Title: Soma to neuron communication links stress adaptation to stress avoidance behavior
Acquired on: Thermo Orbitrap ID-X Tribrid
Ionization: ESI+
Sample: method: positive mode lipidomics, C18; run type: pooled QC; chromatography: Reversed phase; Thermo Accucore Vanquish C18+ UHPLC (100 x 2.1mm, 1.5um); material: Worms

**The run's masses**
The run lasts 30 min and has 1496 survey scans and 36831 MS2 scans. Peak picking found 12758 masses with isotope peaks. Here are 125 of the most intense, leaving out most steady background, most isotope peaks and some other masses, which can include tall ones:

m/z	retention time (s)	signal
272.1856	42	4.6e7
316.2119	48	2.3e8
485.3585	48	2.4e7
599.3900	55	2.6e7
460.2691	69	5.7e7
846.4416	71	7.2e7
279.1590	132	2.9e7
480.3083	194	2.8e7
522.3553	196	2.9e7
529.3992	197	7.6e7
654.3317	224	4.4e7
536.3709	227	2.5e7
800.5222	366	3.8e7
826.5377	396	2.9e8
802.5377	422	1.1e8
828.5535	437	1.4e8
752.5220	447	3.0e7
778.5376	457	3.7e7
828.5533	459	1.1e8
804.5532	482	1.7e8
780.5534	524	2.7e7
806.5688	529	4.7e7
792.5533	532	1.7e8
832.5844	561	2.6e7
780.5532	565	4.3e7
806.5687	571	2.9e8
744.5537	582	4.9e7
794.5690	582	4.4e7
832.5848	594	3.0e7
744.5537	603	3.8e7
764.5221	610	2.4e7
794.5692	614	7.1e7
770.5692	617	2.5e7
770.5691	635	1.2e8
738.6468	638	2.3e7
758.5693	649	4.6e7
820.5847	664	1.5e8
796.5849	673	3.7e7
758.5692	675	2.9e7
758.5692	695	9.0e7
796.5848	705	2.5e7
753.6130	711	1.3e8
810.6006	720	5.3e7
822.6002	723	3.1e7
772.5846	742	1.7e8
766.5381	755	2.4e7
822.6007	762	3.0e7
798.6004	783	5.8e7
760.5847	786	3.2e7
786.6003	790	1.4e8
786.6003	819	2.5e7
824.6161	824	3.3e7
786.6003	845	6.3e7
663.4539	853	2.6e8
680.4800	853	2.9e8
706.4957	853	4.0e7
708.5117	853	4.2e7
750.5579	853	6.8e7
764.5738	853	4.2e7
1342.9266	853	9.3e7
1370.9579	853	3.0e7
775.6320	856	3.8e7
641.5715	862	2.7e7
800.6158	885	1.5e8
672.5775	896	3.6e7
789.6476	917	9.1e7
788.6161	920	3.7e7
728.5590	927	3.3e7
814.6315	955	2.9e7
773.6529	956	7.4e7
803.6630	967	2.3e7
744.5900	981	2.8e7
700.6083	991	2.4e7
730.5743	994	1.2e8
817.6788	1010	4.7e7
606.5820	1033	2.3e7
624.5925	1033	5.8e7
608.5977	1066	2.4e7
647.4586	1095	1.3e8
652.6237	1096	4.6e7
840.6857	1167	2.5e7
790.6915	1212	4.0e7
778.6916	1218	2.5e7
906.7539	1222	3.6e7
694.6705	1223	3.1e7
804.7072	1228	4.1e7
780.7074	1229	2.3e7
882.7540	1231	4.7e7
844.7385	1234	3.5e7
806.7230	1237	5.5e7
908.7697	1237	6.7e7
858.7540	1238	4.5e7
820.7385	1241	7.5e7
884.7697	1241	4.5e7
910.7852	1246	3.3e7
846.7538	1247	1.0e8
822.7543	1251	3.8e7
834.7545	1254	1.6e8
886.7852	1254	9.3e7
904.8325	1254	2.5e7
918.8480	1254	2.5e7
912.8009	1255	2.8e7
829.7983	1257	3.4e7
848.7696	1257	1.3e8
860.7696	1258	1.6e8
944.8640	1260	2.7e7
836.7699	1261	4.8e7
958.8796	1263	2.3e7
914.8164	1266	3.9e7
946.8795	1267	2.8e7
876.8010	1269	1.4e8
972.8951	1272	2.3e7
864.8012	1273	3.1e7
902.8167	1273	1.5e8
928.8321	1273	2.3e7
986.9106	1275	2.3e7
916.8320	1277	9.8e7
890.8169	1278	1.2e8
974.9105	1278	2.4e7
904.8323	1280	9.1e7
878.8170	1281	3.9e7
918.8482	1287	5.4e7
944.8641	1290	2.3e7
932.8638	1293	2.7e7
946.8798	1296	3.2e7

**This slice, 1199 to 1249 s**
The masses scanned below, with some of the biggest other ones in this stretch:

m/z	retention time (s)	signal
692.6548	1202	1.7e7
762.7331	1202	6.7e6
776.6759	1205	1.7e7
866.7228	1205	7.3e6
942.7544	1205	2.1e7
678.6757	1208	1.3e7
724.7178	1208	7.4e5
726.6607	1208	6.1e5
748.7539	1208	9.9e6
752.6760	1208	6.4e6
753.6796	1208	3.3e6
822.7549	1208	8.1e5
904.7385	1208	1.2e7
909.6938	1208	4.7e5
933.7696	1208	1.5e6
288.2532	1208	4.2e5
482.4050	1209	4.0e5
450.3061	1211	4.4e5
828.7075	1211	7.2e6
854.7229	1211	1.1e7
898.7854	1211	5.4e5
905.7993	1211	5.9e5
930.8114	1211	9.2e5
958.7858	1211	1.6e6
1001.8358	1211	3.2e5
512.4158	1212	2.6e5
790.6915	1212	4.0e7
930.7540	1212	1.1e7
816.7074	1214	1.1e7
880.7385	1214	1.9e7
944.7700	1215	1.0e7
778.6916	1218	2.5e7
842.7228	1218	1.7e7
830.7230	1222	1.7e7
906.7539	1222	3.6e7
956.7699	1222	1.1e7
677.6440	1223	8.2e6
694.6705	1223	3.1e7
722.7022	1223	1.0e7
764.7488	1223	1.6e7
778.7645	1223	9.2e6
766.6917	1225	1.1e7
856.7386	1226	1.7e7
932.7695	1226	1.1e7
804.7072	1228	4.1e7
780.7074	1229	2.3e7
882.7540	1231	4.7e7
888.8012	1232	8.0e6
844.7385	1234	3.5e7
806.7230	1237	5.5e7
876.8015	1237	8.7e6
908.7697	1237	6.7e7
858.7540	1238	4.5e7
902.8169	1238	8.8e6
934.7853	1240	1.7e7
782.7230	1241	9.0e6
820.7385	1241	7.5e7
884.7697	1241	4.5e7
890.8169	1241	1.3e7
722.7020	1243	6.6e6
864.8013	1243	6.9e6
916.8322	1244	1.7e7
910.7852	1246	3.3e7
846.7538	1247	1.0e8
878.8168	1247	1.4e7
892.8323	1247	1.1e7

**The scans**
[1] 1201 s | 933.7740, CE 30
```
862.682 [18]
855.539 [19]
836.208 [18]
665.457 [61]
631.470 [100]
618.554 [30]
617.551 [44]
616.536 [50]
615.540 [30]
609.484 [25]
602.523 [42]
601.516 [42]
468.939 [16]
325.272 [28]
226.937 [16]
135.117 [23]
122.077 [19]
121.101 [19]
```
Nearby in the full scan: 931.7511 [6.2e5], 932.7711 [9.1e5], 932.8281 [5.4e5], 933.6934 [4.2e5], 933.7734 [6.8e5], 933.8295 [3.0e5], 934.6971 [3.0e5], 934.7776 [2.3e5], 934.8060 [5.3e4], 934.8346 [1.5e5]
Ion formula probably C60H102NO6+. What was isolated is the M+1 isotope of that ion. The spectrum may be mixed.

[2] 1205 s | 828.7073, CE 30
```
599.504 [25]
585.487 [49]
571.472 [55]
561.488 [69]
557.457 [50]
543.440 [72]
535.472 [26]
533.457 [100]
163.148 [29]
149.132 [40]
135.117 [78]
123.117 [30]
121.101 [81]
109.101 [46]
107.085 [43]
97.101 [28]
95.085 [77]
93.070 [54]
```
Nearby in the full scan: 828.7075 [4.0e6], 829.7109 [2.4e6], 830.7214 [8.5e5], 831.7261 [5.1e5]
Ion formula C52H94NO6+; adduct and structure open. Confidence 1.00. Class: Glycerolipids.
Annotated peaks: 585.487: C38H65O4+; 571.472: C37H63O4+; 561.488: C36H65O4+; 557.457: C36H61O4+; 543.440: C35H59O4+; 535.472: C34H63O4+; 533.457: C34H61O4+; 163.148: C12H19+; 149.132: C11H17+; 135.117: C10H15+; 123.117: C9H15+; 121.101: C9H13+; 109.101: C8H13+; 107.085: C8H11+; 97.101: C7H13+; 95.085: C7H11+; 93.070: C7H9+

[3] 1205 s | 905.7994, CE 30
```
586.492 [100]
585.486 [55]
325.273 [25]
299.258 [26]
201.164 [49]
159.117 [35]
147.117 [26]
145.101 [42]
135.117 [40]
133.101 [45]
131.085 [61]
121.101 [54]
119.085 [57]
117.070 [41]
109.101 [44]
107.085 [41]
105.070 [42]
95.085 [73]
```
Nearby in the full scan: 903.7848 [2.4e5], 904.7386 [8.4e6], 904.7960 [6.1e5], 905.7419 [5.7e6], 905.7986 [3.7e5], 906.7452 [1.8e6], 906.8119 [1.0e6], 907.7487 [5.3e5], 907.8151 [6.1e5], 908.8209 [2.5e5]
Ion formula C56H106NO7+; adduct and structure open. Confidence 0.93. Class: Glycerolipids. What was isolated is the M+1 isotope of that ion. The spectrum may be mixed.

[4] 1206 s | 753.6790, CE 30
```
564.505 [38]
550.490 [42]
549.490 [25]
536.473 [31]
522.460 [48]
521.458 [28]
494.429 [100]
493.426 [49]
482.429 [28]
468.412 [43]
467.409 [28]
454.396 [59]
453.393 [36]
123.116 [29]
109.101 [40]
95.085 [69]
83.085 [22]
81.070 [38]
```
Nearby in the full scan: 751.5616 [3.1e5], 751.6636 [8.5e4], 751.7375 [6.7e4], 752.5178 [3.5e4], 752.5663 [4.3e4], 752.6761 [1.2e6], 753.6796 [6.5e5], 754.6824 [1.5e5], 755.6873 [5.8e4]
Ion formula C46H90NO6+; adduct and structure open. What was isolated is the M+1 isotope of that ion.

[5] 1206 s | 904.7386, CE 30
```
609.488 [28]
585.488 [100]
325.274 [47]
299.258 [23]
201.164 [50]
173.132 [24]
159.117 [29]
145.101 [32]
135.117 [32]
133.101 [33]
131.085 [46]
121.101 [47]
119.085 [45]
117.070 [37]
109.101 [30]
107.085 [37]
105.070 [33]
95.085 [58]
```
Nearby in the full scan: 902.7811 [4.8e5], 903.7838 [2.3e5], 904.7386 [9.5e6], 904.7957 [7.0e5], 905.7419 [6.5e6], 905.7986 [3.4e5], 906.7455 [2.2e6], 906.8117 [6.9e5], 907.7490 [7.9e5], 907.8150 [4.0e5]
Lipid: TG 55:9 (C58H94O6, [M+NH4]+). Sum composition; the individual chains are not resolved.
Annotated peaks: 609.488: C40H65O4+; 585.488: C38H65O4+; 325.274: C20H37O3+; 299.258: C18H35O3+; 201.164: C15H21+; 173.132: C13H17+; 159.117: C12H15+; 145.101: C11H13+; 135.117: C10H15+; 133.101: C10H13+; 131.085: C10H11+; 121.101: C9H13+; 119.085: C9H11+; 117.070: C9H9+; 109.101: C8H13+; 107.085: C8H11+; 105.070: C8H9+; 95.085: C7H11+

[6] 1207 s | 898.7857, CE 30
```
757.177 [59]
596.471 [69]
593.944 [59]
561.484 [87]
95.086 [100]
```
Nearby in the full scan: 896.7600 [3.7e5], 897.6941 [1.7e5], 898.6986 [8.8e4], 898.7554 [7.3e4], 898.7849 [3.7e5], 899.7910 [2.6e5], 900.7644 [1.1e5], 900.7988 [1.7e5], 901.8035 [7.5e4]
Ion formula probably C57H104NO6+.

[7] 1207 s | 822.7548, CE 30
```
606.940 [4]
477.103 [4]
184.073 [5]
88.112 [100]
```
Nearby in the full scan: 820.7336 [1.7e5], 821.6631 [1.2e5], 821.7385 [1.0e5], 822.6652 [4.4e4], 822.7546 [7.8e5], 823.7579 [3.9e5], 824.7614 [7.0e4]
Ion formula probably C51H100NO6+. Confidence 0.71.

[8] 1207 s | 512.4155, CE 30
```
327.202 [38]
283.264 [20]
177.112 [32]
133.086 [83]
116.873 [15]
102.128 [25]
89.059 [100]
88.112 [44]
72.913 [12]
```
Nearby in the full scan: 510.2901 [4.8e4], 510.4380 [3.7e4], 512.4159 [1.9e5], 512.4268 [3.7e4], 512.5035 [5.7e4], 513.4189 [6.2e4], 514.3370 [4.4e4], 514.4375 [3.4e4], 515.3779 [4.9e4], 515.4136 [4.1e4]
Ion formula C26H58NO8+; adduct and structure open. Confidence 0.99. Class: Organooxygen compounds.
Annotated peaks: 177.112: C8H17O4+; 133.086: C6H13O3+; 89.059: C4H9O2+

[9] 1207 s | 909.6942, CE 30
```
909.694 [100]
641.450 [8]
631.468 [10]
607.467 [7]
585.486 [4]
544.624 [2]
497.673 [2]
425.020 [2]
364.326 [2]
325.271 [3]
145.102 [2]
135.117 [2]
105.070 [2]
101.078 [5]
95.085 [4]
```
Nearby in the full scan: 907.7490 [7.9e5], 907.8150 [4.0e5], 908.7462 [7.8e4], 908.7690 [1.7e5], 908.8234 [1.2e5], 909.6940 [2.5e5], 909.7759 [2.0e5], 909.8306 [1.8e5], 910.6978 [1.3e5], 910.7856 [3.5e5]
Comes out with scan 5, and the two masses fit one molecule, C58H94O6, as [M+NH4]+ there and [M+Na]+ here. That would make the ion C58H94NaO6+.

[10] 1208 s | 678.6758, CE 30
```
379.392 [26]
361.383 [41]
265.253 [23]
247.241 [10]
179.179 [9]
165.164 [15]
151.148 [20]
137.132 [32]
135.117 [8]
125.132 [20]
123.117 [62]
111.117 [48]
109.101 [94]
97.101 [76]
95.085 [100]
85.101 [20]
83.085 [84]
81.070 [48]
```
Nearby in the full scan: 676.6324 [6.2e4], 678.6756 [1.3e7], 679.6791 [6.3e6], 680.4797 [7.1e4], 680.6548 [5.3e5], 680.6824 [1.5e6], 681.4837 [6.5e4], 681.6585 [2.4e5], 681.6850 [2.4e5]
Ion formula C44H88NO3+; adduct and structure open. Confidence 1.00.
Annotated peaks: 379.392: C26H51O+; 361.383: C26H49+; 265.253: C18H33O+; 247.241: C18H31+; 179.179: C13H23+; 165.164: C12H21+; 151.148: C11H19+; 137.132: C10H17+; 135.117: C10H15+; 125.132: C9H17+; 123.117: C9H15+; 111.117: C8H15+; 109.101: C8H13+; 97.101: C7H13+; 95.085: C7H11+; 85.101: C6H13+; 83.085: C6H11+; 81.070: C6H9+

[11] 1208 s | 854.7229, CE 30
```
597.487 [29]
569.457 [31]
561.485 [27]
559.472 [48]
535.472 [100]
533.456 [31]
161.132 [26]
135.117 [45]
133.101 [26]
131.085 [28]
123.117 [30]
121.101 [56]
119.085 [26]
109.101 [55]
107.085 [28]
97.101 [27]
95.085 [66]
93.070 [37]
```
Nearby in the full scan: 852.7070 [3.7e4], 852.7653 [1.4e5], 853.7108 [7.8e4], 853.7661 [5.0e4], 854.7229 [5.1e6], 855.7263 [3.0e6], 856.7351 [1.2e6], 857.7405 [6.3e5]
Lipid: TG 51:6 (C54H92O6, [M+NH4]+).
Annotated peaks: 597.487: C39H65O4+; 561.485: C36H65O4+; 559.472: C36H63O4+; 535.472: C34H63O4+; 533.456: C34H61O4+; 161.132: C12H17+; 135.117: C10H15+; 133.101: C10H13+; 131.085: C10H11+; 123.117: C9H15+; 121.101: C9H13+; 119.085: C9H11+; 109.101: C8H13+; 107.085: C8H11+; 97.101: C7H13+; 95.085: C7H11+; 93.070: C7H9+

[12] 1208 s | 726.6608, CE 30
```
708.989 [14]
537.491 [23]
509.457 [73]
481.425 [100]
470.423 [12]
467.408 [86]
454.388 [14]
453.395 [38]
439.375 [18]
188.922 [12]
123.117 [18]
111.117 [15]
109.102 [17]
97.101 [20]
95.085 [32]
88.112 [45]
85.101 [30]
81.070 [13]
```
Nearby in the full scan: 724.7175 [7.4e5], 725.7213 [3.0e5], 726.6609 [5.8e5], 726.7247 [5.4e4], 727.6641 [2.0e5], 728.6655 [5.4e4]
Ion formula C44H88NO6+; adduct and structure open. Confidence 1.00. Class: Glycerolipids.
Annotated peaks: 481.425: C30H57O4+; 467.408: C29H55O4+; 454.388: C27H52NO4+; 123.117: C9H15+; 111.117: C8H15+; 109.102: C8H13+; 97.101: C7H13+; 95.085: C7H11+; 85.101: C6H13+; 81.070: C6H9+

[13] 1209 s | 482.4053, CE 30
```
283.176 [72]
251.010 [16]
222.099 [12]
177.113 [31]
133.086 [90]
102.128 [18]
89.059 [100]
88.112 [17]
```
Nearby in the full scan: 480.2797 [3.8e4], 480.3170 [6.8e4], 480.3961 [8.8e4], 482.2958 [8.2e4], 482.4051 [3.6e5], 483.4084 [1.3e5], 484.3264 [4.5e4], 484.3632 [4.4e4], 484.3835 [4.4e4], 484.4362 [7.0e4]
C25H56NO7+; most likely C25H52O7 as [M+NH4]+. No structure assigned. Confidence 0.93. Class: Organooxygen compounds.
Candidates for C25H52O7 [M+NH4]+, with the chance of each: CCCCCCCCCCCCCOCCOCCOCCOCCOCCOCCO (0.28); CCCCCCCCCCCC(C)OCCOCCOCCOCCOCCOCCO (in silico) (0.06); not listed (0.66)

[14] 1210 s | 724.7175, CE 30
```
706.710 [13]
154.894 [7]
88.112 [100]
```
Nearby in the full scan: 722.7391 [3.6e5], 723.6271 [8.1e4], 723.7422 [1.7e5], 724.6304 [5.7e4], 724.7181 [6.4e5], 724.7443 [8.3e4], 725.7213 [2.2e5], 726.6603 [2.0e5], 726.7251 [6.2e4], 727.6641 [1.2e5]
Ion formula C46H94NO4+; adduct and structure open. Confidence 0.91.

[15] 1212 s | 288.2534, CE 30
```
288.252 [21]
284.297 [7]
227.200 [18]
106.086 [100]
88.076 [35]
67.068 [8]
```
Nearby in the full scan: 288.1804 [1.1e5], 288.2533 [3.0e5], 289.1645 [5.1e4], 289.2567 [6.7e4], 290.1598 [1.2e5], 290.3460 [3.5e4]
Lauryl diethanolamide, CCCCCCCCCCCC(=O)N(CCO)CCO or a close isomer (C16H33NO3, [M+H]+). Confidence 0.99. Class: Fatty Acyls.
Annotated peaks: 288.252: precursor; 227.200: C14H27O2+ (loss of C2H7NO); 106.086: C4H12NO2+; 88.076: C4H10NO+
Candidates for C16H33NO3 [M+H]+, with the chance of each: Lauryl diethanolamide, CCCCCCCCCCCC(=O)N(CCO)CCO (0.16); not listed (0.84)

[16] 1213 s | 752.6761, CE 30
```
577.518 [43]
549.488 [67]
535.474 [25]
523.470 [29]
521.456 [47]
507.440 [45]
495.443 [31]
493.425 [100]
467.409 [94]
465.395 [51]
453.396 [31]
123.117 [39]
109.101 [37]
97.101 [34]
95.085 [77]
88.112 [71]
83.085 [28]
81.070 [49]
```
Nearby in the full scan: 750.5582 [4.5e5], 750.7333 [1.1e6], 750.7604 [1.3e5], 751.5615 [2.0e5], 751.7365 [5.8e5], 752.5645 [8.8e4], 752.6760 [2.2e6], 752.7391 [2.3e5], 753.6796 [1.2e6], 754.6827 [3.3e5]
Ion formula C46H90NO6+; adduct and structure open. Confidence 1.00. Class: Glycerolipids.
Annotated peaks: 577.518: C37H69O4+; 549.488: C35H65O4+; 523.470: C33H63O4+; 521.456: C33H61O4+; 507.440: C32H59O4+; 493.425: C31H57O4+; 467.409: C29H55O4+; 123.117: C9H15+; 109.101: C8H13+; 97.101: C7H13+; 95.085: C7H11+; 83.085: C6H11+; 81.070: C6H9+

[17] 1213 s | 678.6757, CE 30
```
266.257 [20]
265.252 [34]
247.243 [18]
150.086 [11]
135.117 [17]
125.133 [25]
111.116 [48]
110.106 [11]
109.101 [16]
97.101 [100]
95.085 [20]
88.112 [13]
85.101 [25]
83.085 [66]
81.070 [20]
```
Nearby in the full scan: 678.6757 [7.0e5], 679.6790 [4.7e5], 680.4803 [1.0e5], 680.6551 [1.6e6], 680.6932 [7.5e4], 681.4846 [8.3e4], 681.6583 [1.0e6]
Ion formula C44H88NO3+; adduct and structure open. Confidence 0.98.
Annotated peaks: 265.252: C18H33O+; 247.243: C18H31+; 135.117: C10H15+; 125.133: C9H17+; 111.116: C8H15+; 109.101: C8H13+; 97.101: C7H13+; 95.085: C7H11+; 85.101: C6H13+; 83.085: C6H11+; 81.070: C6H9+

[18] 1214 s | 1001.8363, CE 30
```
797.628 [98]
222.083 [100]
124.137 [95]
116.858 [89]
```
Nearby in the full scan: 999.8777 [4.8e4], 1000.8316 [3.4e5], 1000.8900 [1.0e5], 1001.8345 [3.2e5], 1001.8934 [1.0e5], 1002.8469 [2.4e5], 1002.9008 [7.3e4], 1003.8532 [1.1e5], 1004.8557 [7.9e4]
Ion formula probably C65H110NO6+. What was isolated is the M+1 isotope of that ion.

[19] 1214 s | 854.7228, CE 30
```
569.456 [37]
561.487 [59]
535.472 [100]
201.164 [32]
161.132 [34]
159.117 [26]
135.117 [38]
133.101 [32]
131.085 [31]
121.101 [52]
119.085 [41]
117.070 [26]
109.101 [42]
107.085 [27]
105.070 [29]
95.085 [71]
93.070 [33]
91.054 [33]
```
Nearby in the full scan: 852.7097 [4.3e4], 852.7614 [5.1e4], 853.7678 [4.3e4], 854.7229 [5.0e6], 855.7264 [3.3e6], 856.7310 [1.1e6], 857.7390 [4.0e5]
[M+NH4]+ of TG 51:6, C54H92O6 (rule-based lipid annotation).
Annotated peaks: 569.456: C37H61O4+; 561.487: C36H65O4+; 535.472: C34H63O4+; 201.164: C15H21+; 161.132: C12H17+; 159.117: C12H15+; 135.117: C10H15+; 133.101: C10H13+; 131.085: C10H11+; 121.101: C9H13+; 119.085: C9H11+; 117.070: C9H9+; 109.101: C8H13+; 107.085: C8H11+; 105.070: C8H9+; 95.085: C7H11+; 93.070: C7H9+; 91.054: C7H7+

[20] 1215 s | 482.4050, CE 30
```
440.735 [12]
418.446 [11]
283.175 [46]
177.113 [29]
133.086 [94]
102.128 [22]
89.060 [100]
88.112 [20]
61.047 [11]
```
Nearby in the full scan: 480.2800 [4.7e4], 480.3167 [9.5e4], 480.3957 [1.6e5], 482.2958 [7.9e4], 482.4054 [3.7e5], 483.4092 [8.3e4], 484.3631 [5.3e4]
Ion formula C25H56NO7+; adduct and structure open. Confidence 0.98. Class: Organooxygen compounds.
Annotated peaks: 283.175: C12H27O7+

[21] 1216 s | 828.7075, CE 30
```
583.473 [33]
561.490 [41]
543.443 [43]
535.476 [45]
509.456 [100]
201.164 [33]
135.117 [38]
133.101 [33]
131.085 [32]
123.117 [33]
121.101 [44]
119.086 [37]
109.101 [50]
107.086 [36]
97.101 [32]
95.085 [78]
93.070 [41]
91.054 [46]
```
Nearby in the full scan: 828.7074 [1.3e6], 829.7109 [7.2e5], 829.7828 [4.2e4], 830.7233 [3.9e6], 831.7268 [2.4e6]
Ion formula C52H94NO6+; adduct and structure open. Confidence 1.00. Class: Glycerolipids.
Annotated peaks: 509.456: C32H61O4+; 201.164: C15H21+; 135.117: C10H15+; 133.101: C10H13+; 131.085: C10H11+; 123.117: C9H15+; 121.101: C9H13+; 119.086: C9H11+; 109.101: C8H13+; 107.086: C8H11+; 97.101: C7H13+; 95.085: C7H11+; 93.070: C7H9+; 91.054: C7H7+

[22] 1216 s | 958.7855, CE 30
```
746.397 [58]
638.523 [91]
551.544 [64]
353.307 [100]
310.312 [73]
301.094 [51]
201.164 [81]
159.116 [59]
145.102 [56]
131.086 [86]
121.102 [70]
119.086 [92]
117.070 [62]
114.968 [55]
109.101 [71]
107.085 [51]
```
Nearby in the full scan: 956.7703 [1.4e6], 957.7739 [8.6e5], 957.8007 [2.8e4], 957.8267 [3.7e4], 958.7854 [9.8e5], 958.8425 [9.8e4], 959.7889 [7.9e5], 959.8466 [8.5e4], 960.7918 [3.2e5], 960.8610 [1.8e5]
Ion formula C62H104NO6+; adduct and structure open. Confidence 1.00. Class: Glycerolipids.
Annotated peaks: 353.307: C25H39N+•; 301.094: C16H15NO5+•; 201.164: C15H21+; 159.116: C12H15+; 145.102: C11H13+; 131.086: C10H11+; 121.102: C9H13+; 119.086: C9H11+; 117.070: C9H9+; 109.101: C8H13+; 107.085: C8H11+

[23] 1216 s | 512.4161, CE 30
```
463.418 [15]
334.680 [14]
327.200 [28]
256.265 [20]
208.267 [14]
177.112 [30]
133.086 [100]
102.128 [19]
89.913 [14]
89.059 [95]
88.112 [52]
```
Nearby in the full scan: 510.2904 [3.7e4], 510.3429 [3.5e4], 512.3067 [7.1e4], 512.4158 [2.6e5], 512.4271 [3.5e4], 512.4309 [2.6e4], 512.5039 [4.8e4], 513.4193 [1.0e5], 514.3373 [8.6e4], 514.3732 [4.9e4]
Ion formula C26H58NO8+; adduct and structure open. Confidence 0.99. Class: Organooxygen compounds.
Annotated peaks: 327.200: C14H31O8+; 177.112: C8H17O4+; 133.086: C6H13O3+; 89.059: C4H9O2+

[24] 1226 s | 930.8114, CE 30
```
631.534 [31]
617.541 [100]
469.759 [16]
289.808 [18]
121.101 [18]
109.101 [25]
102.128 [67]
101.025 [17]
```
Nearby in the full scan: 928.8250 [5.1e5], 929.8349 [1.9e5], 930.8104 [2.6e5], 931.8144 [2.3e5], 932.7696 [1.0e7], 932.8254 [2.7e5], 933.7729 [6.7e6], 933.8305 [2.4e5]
Low-mass fragments fit 121.101 C9H13+, 109.101 C8H13+, 102.128 C6H16N+. No formula scored well. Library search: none.

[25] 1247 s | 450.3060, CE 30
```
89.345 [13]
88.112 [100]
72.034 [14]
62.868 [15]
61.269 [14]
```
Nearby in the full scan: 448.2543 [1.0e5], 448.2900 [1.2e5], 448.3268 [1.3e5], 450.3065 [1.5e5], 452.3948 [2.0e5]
Ion formula probably C22H44NO8+. Another ion of the same compound would help confirm this. Confidence 0.69.
Annotated peaks: 88.112: C5H14N+

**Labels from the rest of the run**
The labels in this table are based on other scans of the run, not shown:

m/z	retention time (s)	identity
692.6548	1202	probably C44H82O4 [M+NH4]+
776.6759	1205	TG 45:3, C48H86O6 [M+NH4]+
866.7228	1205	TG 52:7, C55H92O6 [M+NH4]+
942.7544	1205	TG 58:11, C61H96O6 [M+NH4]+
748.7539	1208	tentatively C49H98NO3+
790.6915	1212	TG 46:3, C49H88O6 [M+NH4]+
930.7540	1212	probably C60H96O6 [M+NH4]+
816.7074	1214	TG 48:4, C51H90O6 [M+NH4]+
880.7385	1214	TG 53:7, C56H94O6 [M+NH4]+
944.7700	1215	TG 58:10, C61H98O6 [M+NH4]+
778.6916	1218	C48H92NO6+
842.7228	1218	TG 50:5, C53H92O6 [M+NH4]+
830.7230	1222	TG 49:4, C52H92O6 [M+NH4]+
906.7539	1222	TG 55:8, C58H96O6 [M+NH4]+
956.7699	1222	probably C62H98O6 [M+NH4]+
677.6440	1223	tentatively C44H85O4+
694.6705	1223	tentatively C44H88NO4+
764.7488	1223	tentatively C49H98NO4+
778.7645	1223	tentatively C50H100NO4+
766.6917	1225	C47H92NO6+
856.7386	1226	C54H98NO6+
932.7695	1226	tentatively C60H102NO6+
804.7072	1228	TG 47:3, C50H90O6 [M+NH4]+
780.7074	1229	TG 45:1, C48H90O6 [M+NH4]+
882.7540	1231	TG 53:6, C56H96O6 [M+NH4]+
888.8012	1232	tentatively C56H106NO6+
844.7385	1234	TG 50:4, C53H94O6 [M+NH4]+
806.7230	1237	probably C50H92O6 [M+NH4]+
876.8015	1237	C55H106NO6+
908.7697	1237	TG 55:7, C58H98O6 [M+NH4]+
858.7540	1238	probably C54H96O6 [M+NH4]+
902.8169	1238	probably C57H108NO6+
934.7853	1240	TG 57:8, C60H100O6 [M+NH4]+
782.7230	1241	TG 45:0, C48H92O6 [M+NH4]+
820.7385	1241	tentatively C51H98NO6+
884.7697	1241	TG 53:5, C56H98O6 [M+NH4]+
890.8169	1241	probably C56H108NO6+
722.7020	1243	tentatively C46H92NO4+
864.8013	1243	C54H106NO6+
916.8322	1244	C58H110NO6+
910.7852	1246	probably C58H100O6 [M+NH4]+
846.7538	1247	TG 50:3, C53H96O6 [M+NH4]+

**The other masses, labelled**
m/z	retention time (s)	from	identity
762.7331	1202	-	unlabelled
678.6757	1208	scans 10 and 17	C44H88NO3+
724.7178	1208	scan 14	C46H94NO4+
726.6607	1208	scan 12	C44H88NO6+
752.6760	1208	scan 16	C46H90NO6+
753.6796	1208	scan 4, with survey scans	probably an isotope peak of 752.6760
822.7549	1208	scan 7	tentatively C51H100NO6+
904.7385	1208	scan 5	TG 55:9, C58H94O6 [M+NH4]+
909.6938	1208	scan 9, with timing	probably [M+Na]+ of the molecule that gives 904.7385 (TG 55:9)
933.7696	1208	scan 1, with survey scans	probably an isotope peak of 930.7540
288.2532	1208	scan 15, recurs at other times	Lauryl diethanolamide or an isomer, C16H33NO3 [M+H]+, usually a lab contaminant (perhaps background, or a peak's tail)
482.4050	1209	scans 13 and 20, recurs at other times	probably C25H52O7 [M+NH4]+ (perhaps background, or a peak's tail)
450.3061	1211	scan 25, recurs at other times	tentatively C22H44NO8+ (perhaps background, or a peak's tail)
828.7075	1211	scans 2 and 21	C52H94NO6+
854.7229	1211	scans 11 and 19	TG 51:6, C54H92O6 [M+NH4]+
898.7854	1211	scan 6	tentatively C57H104NO6+
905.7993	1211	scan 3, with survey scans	probably an isotope peak of 904.7960
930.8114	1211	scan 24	unlabelled
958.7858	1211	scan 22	C62H104NO6+
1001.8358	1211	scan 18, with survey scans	probably an isotope peak of 1000.8318
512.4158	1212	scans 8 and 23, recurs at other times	C26H58NO8+ (perhaps background, or a peak's tail)
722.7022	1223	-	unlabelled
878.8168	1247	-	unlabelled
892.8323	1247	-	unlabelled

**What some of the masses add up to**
- At 1208 s, 2 masses probably come from one molecule, TG 55:9 (C58H94O6): 904.7385 [M+NH4]+ and 909.6938 [M+Na]+.